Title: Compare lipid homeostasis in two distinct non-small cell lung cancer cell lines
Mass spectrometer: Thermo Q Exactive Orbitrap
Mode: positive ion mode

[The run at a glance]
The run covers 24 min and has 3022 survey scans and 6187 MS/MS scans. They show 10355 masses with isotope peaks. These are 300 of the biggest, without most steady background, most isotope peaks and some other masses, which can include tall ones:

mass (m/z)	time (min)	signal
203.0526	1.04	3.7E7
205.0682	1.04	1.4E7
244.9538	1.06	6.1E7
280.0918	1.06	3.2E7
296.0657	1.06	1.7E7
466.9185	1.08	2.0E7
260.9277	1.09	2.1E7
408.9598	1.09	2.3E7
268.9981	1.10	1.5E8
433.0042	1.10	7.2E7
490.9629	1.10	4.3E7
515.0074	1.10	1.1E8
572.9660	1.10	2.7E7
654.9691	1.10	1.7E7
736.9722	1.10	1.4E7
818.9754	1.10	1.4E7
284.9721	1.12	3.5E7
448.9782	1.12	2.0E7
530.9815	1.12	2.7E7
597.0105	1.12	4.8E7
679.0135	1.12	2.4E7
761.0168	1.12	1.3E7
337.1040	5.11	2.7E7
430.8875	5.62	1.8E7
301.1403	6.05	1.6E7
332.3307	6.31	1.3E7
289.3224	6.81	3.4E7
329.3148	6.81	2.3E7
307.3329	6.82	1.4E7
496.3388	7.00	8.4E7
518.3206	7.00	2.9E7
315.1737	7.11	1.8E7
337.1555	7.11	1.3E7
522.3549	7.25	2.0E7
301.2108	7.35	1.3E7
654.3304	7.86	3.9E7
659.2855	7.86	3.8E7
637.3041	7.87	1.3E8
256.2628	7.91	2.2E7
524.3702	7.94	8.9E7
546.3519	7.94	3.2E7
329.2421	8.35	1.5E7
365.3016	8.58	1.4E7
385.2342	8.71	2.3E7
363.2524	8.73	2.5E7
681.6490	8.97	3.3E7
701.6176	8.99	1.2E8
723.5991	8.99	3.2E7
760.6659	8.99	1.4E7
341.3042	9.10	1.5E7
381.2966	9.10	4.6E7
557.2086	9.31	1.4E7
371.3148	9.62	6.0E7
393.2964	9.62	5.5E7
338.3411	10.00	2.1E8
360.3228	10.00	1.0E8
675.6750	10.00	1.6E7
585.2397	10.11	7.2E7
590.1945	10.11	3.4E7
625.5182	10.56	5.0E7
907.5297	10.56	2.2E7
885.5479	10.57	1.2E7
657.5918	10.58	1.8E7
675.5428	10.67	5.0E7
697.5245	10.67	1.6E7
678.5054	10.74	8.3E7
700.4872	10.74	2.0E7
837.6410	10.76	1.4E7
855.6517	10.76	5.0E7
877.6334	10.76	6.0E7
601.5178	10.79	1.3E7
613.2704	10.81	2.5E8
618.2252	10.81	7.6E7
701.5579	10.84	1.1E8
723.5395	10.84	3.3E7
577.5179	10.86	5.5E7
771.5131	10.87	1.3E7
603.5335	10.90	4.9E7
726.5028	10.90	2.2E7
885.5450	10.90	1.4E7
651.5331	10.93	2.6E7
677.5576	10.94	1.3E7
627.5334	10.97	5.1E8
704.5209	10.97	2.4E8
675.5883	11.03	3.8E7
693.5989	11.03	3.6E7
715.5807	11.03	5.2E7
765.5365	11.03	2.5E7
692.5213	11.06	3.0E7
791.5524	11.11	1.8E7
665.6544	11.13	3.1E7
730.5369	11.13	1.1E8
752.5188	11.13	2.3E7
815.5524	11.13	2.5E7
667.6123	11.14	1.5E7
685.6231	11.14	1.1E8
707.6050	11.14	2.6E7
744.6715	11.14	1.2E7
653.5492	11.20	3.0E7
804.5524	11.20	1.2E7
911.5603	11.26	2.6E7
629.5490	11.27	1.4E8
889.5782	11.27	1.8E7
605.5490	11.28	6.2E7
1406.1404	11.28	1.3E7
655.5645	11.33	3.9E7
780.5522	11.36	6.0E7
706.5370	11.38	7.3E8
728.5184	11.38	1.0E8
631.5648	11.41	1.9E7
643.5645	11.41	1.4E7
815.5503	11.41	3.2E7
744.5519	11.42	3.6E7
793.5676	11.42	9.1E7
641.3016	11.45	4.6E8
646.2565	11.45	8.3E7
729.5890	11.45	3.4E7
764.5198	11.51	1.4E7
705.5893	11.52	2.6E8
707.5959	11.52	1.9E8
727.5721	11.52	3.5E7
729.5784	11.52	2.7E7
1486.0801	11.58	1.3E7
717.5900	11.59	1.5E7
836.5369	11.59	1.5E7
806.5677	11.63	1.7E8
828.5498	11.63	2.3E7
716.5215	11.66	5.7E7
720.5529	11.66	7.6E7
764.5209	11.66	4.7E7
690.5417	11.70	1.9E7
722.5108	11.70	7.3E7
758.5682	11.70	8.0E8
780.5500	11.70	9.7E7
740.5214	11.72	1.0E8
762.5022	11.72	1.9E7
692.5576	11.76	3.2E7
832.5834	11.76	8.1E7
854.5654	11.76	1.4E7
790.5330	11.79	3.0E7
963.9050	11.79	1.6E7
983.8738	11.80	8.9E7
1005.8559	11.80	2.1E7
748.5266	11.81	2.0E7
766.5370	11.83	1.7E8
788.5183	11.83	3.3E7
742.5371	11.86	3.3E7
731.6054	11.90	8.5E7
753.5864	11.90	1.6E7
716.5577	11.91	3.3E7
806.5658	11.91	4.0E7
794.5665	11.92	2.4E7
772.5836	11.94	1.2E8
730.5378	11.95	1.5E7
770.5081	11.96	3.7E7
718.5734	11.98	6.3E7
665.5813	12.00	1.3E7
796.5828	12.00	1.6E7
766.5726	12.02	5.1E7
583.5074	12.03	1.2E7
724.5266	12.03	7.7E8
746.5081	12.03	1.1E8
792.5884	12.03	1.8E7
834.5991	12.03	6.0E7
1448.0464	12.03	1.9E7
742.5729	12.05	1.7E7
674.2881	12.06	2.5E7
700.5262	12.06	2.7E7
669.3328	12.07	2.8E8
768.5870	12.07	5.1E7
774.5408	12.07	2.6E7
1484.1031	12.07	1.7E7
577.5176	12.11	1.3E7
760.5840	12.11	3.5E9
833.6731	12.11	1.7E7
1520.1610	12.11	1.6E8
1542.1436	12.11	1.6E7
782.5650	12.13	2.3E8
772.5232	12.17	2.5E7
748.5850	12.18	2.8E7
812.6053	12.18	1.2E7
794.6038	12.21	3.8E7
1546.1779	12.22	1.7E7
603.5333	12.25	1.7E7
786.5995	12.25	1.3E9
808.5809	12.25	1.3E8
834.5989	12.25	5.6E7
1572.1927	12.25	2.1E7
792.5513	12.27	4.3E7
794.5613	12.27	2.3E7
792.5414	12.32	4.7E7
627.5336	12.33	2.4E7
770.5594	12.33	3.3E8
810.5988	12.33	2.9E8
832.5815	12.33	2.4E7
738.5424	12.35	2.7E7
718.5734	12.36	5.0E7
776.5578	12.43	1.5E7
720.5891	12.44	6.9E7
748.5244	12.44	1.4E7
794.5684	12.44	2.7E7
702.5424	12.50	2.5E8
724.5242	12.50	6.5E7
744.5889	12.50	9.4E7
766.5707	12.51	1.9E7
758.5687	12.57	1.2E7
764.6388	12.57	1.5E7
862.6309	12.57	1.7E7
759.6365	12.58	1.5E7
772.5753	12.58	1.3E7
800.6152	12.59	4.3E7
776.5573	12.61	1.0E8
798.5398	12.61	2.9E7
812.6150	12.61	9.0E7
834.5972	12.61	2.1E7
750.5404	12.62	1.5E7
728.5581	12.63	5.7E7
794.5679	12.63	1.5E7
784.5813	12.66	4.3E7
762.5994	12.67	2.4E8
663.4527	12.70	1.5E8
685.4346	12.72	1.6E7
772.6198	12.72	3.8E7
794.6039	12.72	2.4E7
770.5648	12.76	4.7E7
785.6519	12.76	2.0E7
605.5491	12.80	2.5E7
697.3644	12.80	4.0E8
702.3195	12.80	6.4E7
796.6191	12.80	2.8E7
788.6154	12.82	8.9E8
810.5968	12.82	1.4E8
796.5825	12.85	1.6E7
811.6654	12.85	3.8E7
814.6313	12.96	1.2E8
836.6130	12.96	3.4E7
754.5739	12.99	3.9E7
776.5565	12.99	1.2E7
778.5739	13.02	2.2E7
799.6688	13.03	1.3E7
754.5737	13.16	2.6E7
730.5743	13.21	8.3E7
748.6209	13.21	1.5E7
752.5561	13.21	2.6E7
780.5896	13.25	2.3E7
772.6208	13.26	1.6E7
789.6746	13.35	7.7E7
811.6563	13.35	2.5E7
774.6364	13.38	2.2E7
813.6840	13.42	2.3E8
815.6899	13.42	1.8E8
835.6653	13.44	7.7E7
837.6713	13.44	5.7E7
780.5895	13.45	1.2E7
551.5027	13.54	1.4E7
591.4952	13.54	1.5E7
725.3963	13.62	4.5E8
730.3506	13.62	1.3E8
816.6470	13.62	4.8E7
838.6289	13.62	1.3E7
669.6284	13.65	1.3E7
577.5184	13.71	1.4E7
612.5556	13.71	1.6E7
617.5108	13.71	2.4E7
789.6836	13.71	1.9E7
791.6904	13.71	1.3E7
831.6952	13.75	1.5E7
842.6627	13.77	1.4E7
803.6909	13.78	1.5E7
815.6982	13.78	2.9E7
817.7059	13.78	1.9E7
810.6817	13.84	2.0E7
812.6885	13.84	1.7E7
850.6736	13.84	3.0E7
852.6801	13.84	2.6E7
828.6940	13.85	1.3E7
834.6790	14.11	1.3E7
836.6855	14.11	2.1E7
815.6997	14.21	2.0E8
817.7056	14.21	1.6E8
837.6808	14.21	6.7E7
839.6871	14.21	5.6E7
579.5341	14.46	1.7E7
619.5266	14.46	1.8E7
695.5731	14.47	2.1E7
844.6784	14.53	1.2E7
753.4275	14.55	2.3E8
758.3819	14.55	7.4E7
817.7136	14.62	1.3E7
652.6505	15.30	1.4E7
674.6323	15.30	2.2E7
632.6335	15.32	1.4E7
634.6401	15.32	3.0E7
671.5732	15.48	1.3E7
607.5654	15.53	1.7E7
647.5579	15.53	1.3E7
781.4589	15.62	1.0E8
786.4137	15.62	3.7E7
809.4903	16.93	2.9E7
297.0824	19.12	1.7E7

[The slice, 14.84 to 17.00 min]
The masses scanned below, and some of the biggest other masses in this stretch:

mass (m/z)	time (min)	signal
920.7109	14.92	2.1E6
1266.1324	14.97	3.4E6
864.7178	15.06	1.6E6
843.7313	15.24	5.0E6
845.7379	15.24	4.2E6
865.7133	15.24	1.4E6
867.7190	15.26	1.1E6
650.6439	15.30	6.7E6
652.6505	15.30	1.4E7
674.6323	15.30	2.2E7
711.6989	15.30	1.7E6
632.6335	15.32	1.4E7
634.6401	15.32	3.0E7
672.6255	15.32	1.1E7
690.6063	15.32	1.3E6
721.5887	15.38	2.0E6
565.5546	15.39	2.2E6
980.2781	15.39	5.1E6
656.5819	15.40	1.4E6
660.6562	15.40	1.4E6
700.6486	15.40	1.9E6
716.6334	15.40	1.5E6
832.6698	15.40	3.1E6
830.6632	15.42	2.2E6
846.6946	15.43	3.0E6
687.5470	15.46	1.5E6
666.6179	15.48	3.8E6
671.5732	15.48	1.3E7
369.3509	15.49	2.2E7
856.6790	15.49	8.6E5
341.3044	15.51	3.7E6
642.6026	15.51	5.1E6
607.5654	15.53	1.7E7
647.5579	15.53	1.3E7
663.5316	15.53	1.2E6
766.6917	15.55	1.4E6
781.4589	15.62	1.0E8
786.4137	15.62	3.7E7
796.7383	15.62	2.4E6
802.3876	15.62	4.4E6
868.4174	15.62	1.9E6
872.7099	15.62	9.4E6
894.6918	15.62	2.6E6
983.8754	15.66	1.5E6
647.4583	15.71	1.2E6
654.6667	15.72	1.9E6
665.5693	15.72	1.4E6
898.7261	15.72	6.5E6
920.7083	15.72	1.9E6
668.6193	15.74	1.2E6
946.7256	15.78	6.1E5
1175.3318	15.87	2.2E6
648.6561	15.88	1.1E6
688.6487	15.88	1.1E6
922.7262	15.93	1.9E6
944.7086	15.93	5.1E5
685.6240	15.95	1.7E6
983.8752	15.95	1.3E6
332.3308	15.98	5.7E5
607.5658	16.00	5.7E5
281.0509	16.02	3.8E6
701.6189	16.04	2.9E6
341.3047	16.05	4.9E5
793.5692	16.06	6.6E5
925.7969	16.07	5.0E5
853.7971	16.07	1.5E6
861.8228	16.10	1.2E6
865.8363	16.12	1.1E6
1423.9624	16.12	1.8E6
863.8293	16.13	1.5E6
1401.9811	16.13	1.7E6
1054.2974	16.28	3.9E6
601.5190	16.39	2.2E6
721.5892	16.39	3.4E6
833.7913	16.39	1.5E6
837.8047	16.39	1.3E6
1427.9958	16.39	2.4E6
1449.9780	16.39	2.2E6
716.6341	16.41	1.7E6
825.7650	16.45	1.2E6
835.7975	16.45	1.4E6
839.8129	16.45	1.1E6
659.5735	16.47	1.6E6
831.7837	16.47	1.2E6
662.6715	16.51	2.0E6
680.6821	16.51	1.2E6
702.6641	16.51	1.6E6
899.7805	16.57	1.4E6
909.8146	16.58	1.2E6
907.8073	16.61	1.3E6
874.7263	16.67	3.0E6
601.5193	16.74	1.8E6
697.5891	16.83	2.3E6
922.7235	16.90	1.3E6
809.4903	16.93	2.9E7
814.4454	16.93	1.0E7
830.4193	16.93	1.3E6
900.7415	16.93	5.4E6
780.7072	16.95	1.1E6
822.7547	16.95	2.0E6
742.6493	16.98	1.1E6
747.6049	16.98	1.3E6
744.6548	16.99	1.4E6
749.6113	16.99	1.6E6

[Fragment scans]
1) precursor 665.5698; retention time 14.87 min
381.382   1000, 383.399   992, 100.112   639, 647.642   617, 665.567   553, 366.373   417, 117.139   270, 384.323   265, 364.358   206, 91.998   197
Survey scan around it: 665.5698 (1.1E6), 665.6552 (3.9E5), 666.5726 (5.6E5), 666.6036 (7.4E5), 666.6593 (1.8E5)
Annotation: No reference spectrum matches. No confident formula. By mass alone: 117.139 C6H17N2+, 100.112 C6H14N+.

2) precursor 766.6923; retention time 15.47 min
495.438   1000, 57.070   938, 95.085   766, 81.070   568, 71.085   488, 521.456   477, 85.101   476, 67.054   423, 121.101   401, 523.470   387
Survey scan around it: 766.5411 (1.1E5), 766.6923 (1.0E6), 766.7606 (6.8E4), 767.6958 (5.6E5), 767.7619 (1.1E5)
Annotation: Lipid: TG 44:1 (C47H88O6, [M+NH4]+). Sum composition; the individual chains are not resolved.
Peak assignments: 57.070: C4H9+; 67.054: C5H7+; 71.085: C5H11+; 81.070: C6H9+; 85.101: C6H13+; 95.085: C7H11+; 121.101: C9H13+; 521.456: C33H61O4+; 523.470: C33H63O4+

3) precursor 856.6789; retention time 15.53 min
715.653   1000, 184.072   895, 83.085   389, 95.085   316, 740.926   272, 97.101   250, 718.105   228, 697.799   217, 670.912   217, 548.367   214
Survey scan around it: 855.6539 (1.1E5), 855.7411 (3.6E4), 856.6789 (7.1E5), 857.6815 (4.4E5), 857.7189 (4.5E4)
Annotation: Tentative composition C49H95NO8P+. Class: Glycerophospholipids.
Peak assignments: 83.085: C6H11+; 95.085: C7H11+; 97.101: C7H13+; 184.072: C5H15NO4P+

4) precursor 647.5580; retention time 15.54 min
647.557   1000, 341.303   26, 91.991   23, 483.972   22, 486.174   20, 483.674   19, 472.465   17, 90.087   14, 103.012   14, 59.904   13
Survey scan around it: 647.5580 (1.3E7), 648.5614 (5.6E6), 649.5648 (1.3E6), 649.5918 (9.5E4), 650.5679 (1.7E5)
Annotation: The ion is C39H76NaO5+. This ion alone may not settle the call.

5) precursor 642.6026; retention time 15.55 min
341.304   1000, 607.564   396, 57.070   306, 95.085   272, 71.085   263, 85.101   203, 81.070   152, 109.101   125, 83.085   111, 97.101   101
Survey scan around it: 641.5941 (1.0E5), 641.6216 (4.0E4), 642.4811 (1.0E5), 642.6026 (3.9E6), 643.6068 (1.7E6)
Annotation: Appears at about the same time as scan 4, and the two masses fit one molecule, C39H76O5, as [M+Na]+ there and [M+NH4]+ here. [M+NH4]+ of DG 18:0_18:0, C39H76O5 (rule-based lipid annotation).
Peak assignments: 57.070: C4H9+; 71.085: C5H11+; 81.070: C6H9+; 83.085: C6H11+; 85.101: C6H13+; 95.085: C7H11+; 97.101: C7H13+; 109.101: C8H13+; 341.304: C21H41O3+; 607.564: C39H75O4+

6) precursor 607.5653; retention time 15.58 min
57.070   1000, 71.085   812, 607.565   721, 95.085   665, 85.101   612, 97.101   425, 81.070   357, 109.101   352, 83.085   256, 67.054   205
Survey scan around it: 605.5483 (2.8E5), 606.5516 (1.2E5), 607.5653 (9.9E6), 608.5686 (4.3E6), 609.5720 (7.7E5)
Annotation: Appears at about the same time as scan 5, and together they fit one molecule, C39H76O5, as [M+NH4]+ there and [M+H-H2O]+ here. The ion is then C39H75O4+.
Peak assignments: 57.070: C4H9+; 67.054: C5H7+; 71.085: C5H11+; 81.070: C6H9+; 83.085: C6H11+; 85.101: C6H13+; 95.085: C7H11+; 97.101: C7H13+; 109.101: C8H13+; 607.565: C39H75O4+ precursor

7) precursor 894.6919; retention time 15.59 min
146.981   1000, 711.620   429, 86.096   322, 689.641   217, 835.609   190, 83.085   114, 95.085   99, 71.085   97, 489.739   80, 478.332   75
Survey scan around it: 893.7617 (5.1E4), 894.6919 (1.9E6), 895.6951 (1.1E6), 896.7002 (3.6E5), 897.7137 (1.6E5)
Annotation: Ion C50H98NNaO8P+, likely [M+Na]+ of C50H98NO8P; structure open. Class: Glycerophospholipids.
Peak assignments: 71.085: C5H11+; 83.085: C6H11+; 86.096: C5H12N+; 95.085: C7H11+; 146.981: C2H5NaO4P+

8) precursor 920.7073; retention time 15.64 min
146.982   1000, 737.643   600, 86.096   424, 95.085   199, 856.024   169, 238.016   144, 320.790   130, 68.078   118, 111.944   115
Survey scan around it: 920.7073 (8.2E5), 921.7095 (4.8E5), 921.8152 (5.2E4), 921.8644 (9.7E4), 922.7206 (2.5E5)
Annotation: Lipid PC 44:2 (C52H100NO8P, [M+Na]+); chains and positions are not fixed. This ion alone may not settle the call.
Peak assignments: 86.096: C5H12N+; 95.085: C7H11+; 146.982: C2H5NaO4P+

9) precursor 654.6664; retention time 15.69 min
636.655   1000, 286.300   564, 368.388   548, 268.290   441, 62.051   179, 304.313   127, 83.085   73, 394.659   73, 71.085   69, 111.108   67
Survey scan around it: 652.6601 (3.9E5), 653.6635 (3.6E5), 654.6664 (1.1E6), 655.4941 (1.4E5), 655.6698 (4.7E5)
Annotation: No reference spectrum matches. No confident formula. Mass differences fit H2O to 636.655. By mass alone: 83.085 C6H11+, 71.085 C5H11+.

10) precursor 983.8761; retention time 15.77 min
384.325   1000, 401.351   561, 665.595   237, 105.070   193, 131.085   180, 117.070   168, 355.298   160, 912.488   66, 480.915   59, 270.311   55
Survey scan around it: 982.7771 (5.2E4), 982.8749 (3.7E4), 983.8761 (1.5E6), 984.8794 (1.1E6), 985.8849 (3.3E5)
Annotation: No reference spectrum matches. No confident formula. By mass alone: 131.085 C10H11+, 117.070 C9H9+, 105.070 C8H9+.

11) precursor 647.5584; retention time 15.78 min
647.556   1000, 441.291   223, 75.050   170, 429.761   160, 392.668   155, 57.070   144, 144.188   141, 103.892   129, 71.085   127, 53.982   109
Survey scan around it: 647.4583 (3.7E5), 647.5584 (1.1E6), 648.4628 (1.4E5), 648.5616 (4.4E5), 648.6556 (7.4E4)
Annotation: This mass peaks at the same time as that of scan 5, and together they fit one molecule, C39H76O5, as [M+NH4]+ there and [M+Na]+ here. So this ion is probably C39H76NaO5+.

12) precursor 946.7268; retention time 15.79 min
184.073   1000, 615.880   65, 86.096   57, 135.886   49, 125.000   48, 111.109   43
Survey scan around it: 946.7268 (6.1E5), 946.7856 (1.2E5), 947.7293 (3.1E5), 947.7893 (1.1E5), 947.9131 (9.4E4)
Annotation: Ion C56H101NO8P+, likely [M+H]+ of C56H100NO8P; structure open.
Peak assignments: 86.096: C5H12N+; 125.000: C2H6O4P+; 184.073: C5H15NO4P+

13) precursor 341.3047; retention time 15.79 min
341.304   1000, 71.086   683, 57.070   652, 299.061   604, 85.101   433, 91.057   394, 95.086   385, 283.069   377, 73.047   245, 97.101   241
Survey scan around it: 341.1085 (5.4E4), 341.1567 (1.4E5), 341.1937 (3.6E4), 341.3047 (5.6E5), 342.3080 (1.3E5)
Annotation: This mass peaks at the same time as that of scan 5, which has this ion among its fragments, so it may be a piece broken off in the ion source. Without that clue: A weak lead: MG 18:0, C21H42O4, [M+H-H2O]+.
Peak assignments: 57.070: C4H9+; 71.086: C5H11+; 85.101: C6H13+; 95.086: C7H11+; 97.101: C7H13+; 341.304: C21H41O3+ precursor

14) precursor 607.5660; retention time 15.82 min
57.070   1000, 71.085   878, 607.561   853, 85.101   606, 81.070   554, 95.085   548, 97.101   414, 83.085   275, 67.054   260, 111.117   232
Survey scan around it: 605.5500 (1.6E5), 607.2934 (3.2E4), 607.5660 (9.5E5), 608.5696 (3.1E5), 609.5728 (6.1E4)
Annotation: This mass peaks at the same time as that of scan 5, and together they fit one molecule, C39H76O5, as [M+NH4]+ there and [M+H-H2O]+ here. That would make the ion C39H75O4+.
Peak assignments: 57.070: C4H9+; 67.054: C5H7+; 71.085: C5H11+; 81.070: C6H9+; 83.085: C6H11+; 85.101: C6H13+; 95.085: C7H11+; 97.101: C7H13+; 111.117: C8H15+; 607.561: C39H75O4+ precursor

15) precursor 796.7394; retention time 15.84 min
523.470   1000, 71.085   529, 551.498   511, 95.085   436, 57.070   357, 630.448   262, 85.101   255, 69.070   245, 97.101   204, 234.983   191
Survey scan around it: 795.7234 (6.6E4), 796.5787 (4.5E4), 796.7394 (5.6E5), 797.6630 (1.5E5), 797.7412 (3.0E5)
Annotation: Tentative composition C49H98NO6+.
Peak assignments: 57.070: C4H9+; 69.070: C5H9+; 71.085: C5H11+; 85.101: C6H13+; 95.085: C7H11+; 97.101: C7H13+; 523.470: C33H63O4+

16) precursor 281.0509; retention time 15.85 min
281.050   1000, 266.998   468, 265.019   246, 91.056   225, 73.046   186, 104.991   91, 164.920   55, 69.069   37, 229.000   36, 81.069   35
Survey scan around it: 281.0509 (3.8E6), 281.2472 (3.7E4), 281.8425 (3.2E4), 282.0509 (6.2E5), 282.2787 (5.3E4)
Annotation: Likely siloxane background ion.

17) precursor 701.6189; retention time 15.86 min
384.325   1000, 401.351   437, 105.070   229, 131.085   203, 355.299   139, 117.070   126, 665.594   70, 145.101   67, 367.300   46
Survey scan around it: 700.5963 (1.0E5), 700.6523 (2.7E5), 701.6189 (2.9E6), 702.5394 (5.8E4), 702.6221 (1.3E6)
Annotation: Tentative composition C44H81N2O4+. Class: Fatty Acyls.
Peak assignments: 105.070: C8H9+; 117.070: C9H9+; 131.085: C10H11+; 145.101: C11H13+; 355.299: C25H39O+; 367.300: C26H39O+; 384.325: C26H42NO+; 401.351: C26H45N2O+; 665.594: C44H77N2O2+
Candidates for C44H80N2O4 [M+H]+, with the chance of each: CCCCCCC(O)CCCCCCCCCCC(=O)NCc1cccc(CNC(=O)CCCCCCCCCCC(O)CCCCCC)c1 (0.47); other (0.53)

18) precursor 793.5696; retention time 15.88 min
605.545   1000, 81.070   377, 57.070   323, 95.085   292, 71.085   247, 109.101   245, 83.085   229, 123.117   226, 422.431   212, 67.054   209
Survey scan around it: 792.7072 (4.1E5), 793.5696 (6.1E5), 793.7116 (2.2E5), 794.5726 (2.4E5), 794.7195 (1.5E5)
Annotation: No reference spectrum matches. No confident formula. By mass alone: 123.117 C9H15+, 109.101 C8H13+, 95.085 C7H11+, 83.085 C6H11+, 81.070 C6H9+, 71.085 C5H11+, 67.054 C5H7+, 57.070 C4H9+.

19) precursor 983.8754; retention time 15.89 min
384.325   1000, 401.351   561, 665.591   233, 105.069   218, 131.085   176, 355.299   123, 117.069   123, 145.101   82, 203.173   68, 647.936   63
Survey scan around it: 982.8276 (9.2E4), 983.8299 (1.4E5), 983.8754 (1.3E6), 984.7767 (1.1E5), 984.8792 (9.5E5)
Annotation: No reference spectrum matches. No confident formula. By mass alone: 145.101 C11H13+, 131.085 C10H11+, 117.069 C9H9+, 105.069 C8H9+.

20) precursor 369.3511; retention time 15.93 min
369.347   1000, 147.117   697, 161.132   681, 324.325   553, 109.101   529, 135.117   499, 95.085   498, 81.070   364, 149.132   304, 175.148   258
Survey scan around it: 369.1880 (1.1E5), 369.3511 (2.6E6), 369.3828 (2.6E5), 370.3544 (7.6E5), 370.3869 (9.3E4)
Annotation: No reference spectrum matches. No confident formula. By mass alone: 161.132 C12H17+, 149.132 C11H17+, 147.117 C11H15+, 135.117 C10H15+, 109.101 C8H13+, 95.085 C7H11+, 81.070 C6H9+.

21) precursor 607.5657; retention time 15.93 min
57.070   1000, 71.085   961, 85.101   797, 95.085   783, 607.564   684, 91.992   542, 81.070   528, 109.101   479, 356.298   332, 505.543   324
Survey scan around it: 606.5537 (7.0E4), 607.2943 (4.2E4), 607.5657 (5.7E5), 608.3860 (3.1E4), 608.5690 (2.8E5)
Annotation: Tentative composition C39H75O4+.
Peak assignments: 57.070: C4H9+; 71.085: C5H11+; 81.070: C6H9+; 85.101: C6H13+; 95.085: C7H11+; 109.101: C8H13+; 607.564: C39H75O4+ precursor

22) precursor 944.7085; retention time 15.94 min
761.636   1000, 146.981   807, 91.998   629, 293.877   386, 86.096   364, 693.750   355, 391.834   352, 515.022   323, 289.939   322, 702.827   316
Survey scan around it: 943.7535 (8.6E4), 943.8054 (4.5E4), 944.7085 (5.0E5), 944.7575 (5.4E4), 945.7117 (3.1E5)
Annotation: Probably PC 46:4, C54H100NO8P, as [M+Na]+. This ion alone may not settle the call.
Peak assignments: 86.096: C5H12N+; 91.998: CH2NO4+; 146.981: C2H5NaO4P+

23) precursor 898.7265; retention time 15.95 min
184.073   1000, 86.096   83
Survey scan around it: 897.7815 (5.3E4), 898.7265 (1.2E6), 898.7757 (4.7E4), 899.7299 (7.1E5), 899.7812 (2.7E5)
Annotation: This mass peaks at the same time as that of scan 8, and together they fit one molecule, C52H100NO8P, as [M+Na]+ there and [M+H]+ here. Level 3: PC 44:2 | C52H100NO8P | [M+H]+. Sum composition; the individual chains are not resolved.
Peak assignments: 86.096: C5H12N+; 184.073: C5H15NO4P+

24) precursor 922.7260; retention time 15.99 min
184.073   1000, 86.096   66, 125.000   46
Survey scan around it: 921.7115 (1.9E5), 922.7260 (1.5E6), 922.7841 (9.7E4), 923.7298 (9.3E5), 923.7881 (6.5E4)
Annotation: Elutes with scan 22, and the two masses fit one molecule, C54H100NO8P, as [M+Na]+ there and [M+H]+ here. PC 46:4, C54H100NO8P, [M+H]+; phosphatidylcholine by its class-specific fragments. Sum composition; the individual chains are not resolved.
Peak assignments: 86.096: C5H12N+; 125.000: C2H6O4P+; 184.073: C5H15NO4P+

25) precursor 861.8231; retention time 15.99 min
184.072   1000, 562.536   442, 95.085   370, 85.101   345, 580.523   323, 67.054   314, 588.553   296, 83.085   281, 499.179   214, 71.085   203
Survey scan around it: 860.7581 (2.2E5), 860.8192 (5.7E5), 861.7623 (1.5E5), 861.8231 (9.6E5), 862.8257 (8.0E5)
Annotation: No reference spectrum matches. No confident formula. By mass alone: 95.085 C7H11+, 85.101 C6H13+, 83.085 C6H11+, 71.085 C5H11+, 67.054 C5H7+.

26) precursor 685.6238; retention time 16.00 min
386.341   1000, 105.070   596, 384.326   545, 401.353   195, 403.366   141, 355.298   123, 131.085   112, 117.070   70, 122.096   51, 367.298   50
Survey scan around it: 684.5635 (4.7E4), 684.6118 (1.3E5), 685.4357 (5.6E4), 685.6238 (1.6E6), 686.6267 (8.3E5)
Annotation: Tentative composition C44H81N2O3+.
Peak assignments: 105.070: C8H9+; 117.070: C9H9+; 122.096: C8H12N+; 131.085: C10H11+; 355.298: C25H39O+; 367.298: C26H39O+; 384.326: C26H42NO+; 386.341: C26H44NO+; 401.353: C26H45N2O+; 403.366: C26H47N2O+
Candidates for C44H80N2O3 [M+H]+, with the chance of each: CCCCCCCCCCCCCCCCCC(=O)NCc1cccc(CNC(=O)CCCCCCCCCCC(O)CCCCCC)c1 (0.15); CCCCCCCCCCCCCCCCCC(=O)NCc1ccc(CNC(=O)CCCCCCCCCCC(O)CCCCCC)cc1 (in silico) (0.04); other (0.81)

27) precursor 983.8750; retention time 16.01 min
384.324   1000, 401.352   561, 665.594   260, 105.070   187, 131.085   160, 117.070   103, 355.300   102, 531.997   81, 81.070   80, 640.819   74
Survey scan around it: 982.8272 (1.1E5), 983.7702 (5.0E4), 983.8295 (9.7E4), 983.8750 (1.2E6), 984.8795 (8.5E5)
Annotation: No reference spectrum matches. No confident formula. By mass alone: 131.085 C10H11+, 117.070 C9H9+, 105.070 C8H9+, 81.070 C6H9+.

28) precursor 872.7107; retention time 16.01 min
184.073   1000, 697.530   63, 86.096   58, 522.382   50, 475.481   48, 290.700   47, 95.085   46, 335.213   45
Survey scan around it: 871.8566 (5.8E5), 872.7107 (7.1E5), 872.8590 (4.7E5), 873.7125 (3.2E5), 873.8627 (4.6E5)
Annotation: This mass peaks at the same time as that of scan 7, and the two masses fit one molecule, C50H98NO8P, as [M+Na]+ there and [M+H]+ here. The ion is then C50H99NO8P+.
Peak assignments: 86.096: C5H12N+; 95.085: C7H11+; 184.073: C5H15NO4P+

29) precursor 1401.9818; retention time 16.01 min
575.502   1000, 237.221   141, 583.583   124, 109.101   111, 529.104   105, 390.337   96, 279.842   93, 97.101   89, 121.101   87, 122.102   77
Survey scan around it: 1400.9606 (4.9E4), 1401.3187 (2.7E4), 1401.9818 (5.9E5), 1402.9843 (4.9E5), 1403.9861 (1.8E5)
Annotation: Tentative composition C77H143O17P2+. This scan alone may not settle the call. Much of the strong signal is not assigned to this ion.

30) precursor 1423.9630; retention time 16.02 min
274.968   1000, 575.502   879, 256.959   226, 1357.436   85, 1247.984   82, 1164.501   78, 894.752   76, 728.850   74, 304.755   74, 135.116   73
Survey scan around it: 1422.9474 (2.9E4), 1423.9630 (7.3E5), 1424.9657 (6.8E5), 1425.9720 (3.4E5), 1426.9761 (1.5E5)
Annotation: Tentative composition C77H142NaO17P2+. This scan alone may not settle the call.
Peak assignments: 135.116: C10H15+; 256.959: C3H8NaO8P2+; 274.968: C3H10NaO9P2+

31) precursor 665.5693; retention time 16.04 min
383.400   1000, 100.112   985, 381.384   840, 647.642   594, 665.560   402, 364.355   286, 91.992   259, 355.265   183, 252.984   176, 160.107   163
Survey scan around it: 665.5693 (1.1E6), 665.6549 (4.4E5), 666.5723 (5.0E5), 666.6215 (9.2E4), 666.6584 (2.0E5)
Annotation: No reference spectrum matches. No confident formula. By mass alone: 160.107 C6H14N3O2+, 100.112 C6H14N+.

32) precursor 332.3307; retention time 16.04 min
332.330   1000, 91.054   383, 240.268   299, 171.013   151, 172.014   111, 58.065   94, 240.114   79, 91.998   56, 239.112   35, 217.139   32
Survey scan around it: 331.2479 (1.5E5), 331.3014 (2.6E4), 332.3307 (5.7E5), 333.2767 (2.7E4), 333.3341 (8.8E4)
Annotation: [M]+ of C23H42N: Benzyl-dimethyl-tetradecylammonium, CCCCCCCCCCCCCC[N+](C)(C)Cc1ccccc1, or an isomer much like it. Class: Benzene and substituted derivatives.
Peak assignments: 58.065: C3H8N+; 91.054: C7H7+; 240.268: C16H34N+; 332.330: C23H42N+ precursor
Candidates for C23H42N [M]+, with the chance of each: Benzyl-dimethyl-tetradecylammonium, CCCCCCCCCCCCCC[N+](C)(C)Cc1ccccc1 (0.48); other (0.52)

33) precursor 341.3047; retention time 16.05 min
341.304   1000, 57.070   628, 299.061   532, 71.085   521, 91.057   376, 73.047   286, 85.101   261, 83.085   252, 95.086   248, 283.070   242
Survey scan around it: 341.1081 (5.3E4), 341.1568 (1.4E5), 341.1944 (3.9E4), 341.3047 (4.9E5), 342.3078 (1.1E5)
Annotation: A weak lead: MG 18:0, C21H42O4, [M+H-H2O]+.
Peak assignments: 57.070: C4H9+; 71.085: C5H11+; 83.085: C6H11+; 85.101: C6H13+; 95.086: C7H11+; 341.304: C21H41O3+ precursor

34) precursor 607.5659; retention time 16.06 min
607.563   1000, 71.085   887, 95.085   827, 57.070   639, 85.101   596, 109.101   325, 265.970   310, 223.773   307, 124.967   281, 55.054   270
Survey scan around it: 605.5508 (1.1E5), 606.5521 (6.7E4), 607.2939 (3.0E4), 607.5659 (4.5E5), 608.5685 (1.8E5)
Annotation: Tentative composition C39H75O4+.
Peak assignments: 55.054: C4H7+; 57.070: C4H9+; 71.085: C5H11+; 85.101: C6H13+; 95.085: C7H11+; 109.101: C8H13+; 607.563: C39H75O4+ precursor

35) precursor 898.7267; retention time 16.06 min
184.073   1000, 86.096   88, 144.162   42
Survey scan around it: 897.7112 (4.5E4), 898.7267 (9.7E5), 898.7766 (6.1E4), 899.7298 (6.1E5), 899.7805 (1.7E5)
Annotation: This mass peaks at the same time as that of scan 8, and the two masses fit one molecule, C52H100NO8P, as [M+Na]+ there and [M+H]+ here. [M+H]+ of PC 44:2, C52H100NO8P (rule-based lipid annotation).
Peak assignments: 86.096: C5H12N+; 184.073: C5H15NO4P+

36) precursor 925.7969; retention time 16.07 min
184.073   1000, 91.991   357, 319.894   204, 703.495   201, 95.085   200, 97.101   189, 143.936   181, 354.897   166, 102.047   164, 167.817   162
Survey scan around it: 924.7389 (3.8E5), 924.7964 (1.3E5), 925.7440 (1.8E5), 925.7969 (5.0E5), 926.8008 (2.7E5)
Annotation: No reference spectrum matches. No confident formula. By mass alone: 97.101 C7H13+, 95.085 C7H11+.

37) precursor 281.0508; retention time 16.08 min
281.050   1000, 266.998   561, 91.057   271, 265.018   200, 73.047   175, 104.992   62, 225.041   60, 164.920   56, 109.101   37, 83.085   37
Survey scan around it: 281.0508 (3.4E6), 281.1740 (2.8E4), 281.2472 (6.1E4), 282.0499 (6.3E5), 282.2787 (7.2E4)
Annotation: Likely siloxane background ion.

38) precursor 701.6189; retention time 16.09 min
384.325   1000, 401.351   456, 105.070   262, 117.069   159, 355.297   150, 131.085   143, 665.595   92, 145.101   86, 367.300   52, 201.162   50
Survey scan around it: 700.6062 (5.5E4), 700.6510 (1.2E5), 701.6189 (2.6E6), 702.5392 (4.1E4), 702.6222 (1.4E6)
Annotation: Tentative composition C44H81N2O4+. Class: Fatty Acyls.
Peak assignments: 105.070: C8H9+; 117.069: C9H9+; 131.085: C10H11+; 145.101: C11H13+; 367.300: C26H39O+; 384.325: C26H42NO+; 401.351: C26H45N2O+; 665.595: C44H77N2O2+
Candidates for C44H80N2O4 [M+H]+, with the chance of each: CCCCCCC(O)CCCCCCCCCCC(=O)NCc1cccc(CNC(=O)CCCCCCCCCCC(O)CCCCCC)c1 (0.47); other (0.53)

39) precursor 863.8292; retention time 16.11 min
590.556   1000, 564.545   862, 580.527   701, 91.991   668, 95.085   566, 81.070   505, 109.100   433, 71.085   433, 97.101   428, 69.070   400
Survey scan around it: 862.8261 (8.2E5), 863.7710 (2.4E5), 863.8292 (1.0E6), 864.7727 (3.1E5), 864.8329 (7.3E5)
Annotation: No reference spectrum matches. No confident formula. By mass alone: 97.101 C7H13+, 95.085 C7H11+, 81.070 C6H9+, 71.085 C5H11+, 69.070 C5H9+.

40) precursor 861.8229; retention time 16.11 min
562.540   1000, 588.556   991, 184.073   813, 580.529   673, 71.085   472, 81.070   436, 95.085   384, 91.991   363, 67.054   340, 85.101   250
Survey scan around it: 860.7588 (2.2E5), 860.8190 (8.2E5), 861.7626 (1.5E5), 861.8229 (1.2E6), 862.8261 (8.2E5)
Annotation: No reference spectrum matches. No confident formula. By mass alone: 95.085 C7H11+, 85.101 C6H13+, 81.070 C6H9+, 71.085 C5H11+, 67.054 C5H7+.

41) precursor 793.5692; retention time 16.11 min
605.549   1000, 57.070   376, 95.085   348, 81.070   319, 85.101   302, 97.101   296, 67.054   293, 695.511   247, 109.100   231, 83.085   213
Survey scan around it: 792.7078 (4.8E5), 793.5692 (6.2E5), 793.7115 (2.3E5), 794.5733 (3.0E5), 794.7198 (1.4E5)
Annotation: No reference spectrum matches. No confident formula. By mass alone: 97.101 C7H13+, 95.085 C7H11+, 85.101 C6H13+, 83.085 C6H11+, 81.070 C6H9+, 67.054 C5H7+, 57.070 C4H9+.

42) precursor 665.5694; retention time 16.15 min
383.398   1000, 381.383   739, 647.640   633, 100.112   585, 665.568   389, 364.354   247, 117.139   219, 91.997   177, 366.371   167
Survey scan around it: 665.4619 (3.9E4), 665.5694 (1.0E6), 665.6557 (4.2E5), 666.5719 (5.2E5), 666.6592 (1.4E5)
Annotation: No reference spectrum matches. No confident formula. By mass alone: 117.139 C6H17N2+, 100.112 C6H14N+.

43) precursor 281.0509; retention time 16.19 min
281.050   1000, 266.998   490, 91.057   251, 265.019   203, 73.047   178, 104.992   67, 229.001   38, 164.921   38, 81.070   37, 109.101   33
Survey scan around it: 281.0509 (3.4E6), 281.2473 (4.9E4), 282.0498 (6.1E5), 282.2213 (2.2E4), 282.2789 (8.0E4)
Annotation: Likely siloxane background ion.

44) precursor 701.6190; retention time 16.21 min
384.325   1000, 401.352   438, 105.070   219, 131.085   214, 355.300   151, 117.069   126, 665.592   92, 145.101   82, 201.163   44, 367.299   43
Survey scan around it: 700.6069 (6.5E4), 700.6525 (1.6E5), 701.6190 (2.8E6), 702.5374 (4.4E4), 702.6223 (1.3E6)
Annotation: Tentative composition C44H81N2O4+. Class: Fatty Acyls.
Peak assignments: 105.070: C8H9+; 117.069: C9H9+; 131.085: C10H11+; 145.101: C11H13+; 201.163: C15H21+; 355.300: C25H39O+; 367.299: C26H39O+; 384.325: C26H42NO+; 401.352: C26H45N2O+
Candidates for C44H80N2O4 [M+H]+, with the chance of each: CCCCCCC(O)CCCCCCCCCCC(=O)NCc1cccc(CNC(=O)CCCCCCCCCCC(O)CCCCCC)c1 (0.47); other (0.53)

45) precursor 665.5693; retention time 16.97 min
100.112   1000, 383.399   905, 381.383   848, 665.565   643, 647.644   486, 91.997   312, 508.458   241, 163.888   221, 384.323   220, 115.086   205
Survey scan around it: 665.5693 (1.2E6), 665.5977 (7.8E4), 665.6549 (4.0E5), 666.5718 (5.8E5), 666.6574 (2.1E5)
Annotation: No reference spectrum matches. No confident formula. By mass alone: 115.086 C5H11N2O+, 100.112 C6H14N+.

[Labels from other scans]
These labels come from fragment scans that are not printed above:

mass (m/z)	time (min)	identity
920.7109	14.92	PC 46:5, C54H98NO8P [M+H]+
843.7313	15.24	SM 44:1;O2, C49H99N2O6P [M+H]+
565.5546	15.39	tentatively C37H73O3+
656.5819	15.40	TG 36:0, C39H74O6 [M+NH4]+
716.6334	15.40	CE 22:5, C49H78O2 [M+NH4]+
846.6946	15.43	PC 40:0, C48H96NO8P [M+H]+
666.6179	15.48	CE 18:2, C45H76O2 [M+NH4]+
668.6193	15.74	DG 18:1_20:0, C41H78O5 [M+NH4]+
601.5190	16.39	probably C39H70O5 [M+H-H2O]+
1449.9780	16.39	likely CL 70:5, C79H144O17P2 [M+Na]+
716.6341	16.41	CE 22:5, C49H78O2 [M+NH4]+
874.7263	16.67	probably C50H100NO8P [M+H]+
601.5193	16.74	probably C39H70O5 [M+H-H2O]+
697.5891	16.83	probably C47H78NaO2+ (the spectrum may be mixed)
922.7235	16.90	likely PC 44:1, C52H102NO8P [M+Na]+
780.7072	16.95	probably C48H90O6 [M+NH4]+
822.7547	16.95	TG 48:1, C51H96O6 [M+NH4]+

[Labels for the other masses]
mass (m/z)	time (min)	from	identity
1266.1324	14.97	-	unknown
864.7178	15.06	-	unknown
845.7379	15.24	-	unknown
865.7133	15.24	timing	probably [M+Na]+ of the molecule that gives 843.7313 (SM 44:1;O2)
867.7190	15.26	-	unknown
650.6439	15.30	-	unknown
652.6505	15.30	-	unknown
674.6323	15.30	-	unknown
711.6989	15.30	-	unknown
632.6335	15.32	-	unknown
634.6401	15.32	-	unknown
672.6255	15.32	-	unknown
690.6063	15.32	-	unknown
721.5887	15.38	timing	probably [M+Na]+ of the molecule that gives 716.6334 (CE 22:5)
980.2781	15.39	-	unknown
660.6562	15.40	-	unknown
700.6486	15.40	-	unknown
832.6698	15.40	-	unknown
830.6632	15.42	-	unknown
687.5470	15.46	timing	probably [M+K]+ of the molecule that gives 666.6179 (CE 18:2)
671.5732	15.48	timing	probably [M+Na]+ of the molecule that gives 666.6179 (CE 18:2)
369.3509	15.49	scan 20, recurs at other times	unknown (perhaps background, or a peak's tail)
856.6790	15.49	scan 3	tentatively C49H95NO8P+
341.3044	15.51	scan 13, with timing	tentatively MG 18:0, C21H42O4 [M+H-H2O]+, though it may just be an in-source fragment of the molecule that gives 642.6026 (DG 18:0_18:0)
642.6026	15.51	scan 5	DG 18:0_18:0, C39H76O5 [M+NH4]+
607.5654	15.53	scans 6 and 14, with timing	probably [M+H-H2O]+ of the molecule that gives 642.6026 (DG 18:0_18:0)
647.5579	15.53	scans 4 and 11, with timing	probably [M+Na]+ of the molecule that gives 642.6026 (DG 18:0_18:0)
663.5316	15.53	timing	probably [M+K]+ of the molecule that gives 642.6026 (DG 18:0_18:0)
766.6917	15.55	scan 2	TG 44:1, C47H88O6 [M+NH4]+
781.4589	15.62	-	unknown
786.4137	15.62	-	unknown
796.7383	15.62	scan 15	tentatively C49H98NO6+
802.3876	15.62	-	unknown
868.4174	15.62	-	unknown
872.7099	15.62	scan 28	probably C50H98NO8P [M+H]+ (the spectrum may be mixed)
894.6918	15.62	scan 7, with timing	probably [M+Na]+ of the molecule that gives 872.7099 (C50H98NO8P)
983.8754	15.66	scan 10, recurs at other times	unknown (perhaps background, or a peak's tail)
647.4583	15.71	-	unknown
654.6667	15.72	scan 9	unknown
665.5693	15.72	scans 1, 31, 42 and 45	unknown
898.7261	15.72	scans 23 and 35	PC 44:2, C52H100NO8P [M+H]+
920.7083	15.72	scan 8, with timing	probably [M+Na]+ of the molecule that gives 898.7261 (PC 44:2)
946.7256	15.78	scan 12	probably C56H100NO8P [M+H]+
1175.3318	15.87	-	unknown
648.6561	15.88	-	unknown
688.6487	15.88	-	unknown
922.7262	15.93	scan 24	PC 46:4, C54H100NO8P [M+H]+
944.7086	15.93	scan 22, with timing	probably [M+Na]+ of the molecule that gives 922.7262 (PC 46:4)
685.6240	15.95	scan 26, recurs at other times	tentatively C44H81N2O3+ (perhaps background, or a peak's tail)
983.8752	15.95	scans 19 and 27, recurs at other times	unknown (perhaps background, or a peak's tail)
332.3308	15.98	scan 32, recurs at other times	Benzyl-dimethyl-tetradecylammonium or an isomer, C23H42N [M]+, usually a lab contaminant (perhaps background, or a peak's tail)
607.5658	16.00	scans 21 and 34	tentatively C39H75O4+
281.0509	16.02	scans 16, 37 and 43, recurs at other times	probably a siloxane background ion (perhaps background, or a peak's tail)
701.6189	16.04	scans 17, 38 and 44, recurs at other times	tentatively C44H81N2O4+ (perhaps background, or a peak's tail)
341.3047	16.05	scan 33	tentatively MG 18:0, C21H42O4 [M+H-H2O]+
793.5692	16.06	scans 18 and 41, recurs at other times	unknown (perhaps background, or a peak's tail)
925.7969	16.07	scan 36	unknown
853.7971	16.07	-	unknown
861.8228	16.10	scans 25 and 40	unknown
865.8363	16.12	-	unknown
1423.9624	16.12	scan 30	tentatively C77H142NaO17P2+
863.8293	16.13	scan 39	unknown
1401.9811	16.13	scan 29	tentatively C77H143O17P2+ (the spectrum may be mixed)
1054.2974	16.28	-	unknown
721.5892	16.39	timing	probably [M+Na]+ of the molecule that gives 716.6341 (CE 22:5)
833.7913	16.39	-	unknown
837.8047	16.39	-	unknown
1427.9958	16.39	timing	probably [M+H]+ of the molecule that gives 1449.9780 (likely CL 70:5)
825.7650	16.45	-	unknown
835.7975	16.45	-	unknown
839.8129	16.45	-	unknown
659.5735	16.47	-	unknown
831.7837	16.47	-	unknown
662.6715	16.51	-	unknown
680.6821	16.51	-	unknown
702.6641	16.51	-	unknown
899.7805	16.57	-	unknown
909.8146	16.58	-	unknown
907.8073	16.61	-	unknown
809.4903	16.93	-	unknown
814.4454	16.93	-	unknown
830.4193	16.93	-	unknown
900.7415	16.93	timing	probably [M+H]+ of the molecule that gives 922.7235 (likely PC 44:1)
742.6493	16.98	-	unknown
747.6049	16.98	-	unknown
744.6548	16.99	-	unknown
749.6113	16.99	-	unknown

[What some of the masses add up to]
- At 15.24 min, 2 masses probably come from one molecule, SM 44:1;O2 (C49H99N2O6P): 843.7313 [M+H]+ and 865.7133 [M+Na]+.
- At 15.40 min, 2 masses probably come from one molecule, CE 22:5 (C49H78O2): 716.6334 [M+NH4]+ and 721.5887 [M+Na]+.
- At 15.48 min, 3 masses probably come from one molecule, CE 18:2 (C45H76O2): 666.6179 [M+NH4]+, 671.5732 [M+Na]+ and 687.5470 [M+K]+.
- At 15.51 min, 4 masses probably come from one molecule, DG 18:0_18:0 (C39H76O5): 642.6026 [M+NH4]+, 647.5579 [M+Na]+, 663.5316 [M+K]+ and 607.5654 [M+H-H2O]+.
- At 15.62 min, 2 masses probably come from one molecule, C50H98NO8P: 872.7099 [M+H]+ and 894.6918 [M+Na]+.
- At 15.72 min, 2 masses probably come from one molecule, PC 44:2 (C52H100NO8P): 898.7261 [M+H]+ and 920.7083 [M+Na]+.
- At 15.93 min, 2 masses probably come from one molecule, PC 46:4 (C54H100NO8P): 922.7262 [M+H]+ and 944.7086 [M+Na]+.
- At 16.39 min, 2 masses probably come from one molecule, likely CL 70:5 (C79H144O17P2): 1449.9780 [M+Na]+ and 1427.9958 [M+H]+.
- At 16.41 min, 2 masses probably come from one molecule, CE 22:5 (C49H78O2): 716.6341 [M+NH4]+ and 721.5892 [M+Na]+.
- At 16.90 min, 2 masses probably come from one molecule, likely PC 44:1 (C52H102NO8P): 922.7235 [M+Na]+ and 900.7415 [M+H]+.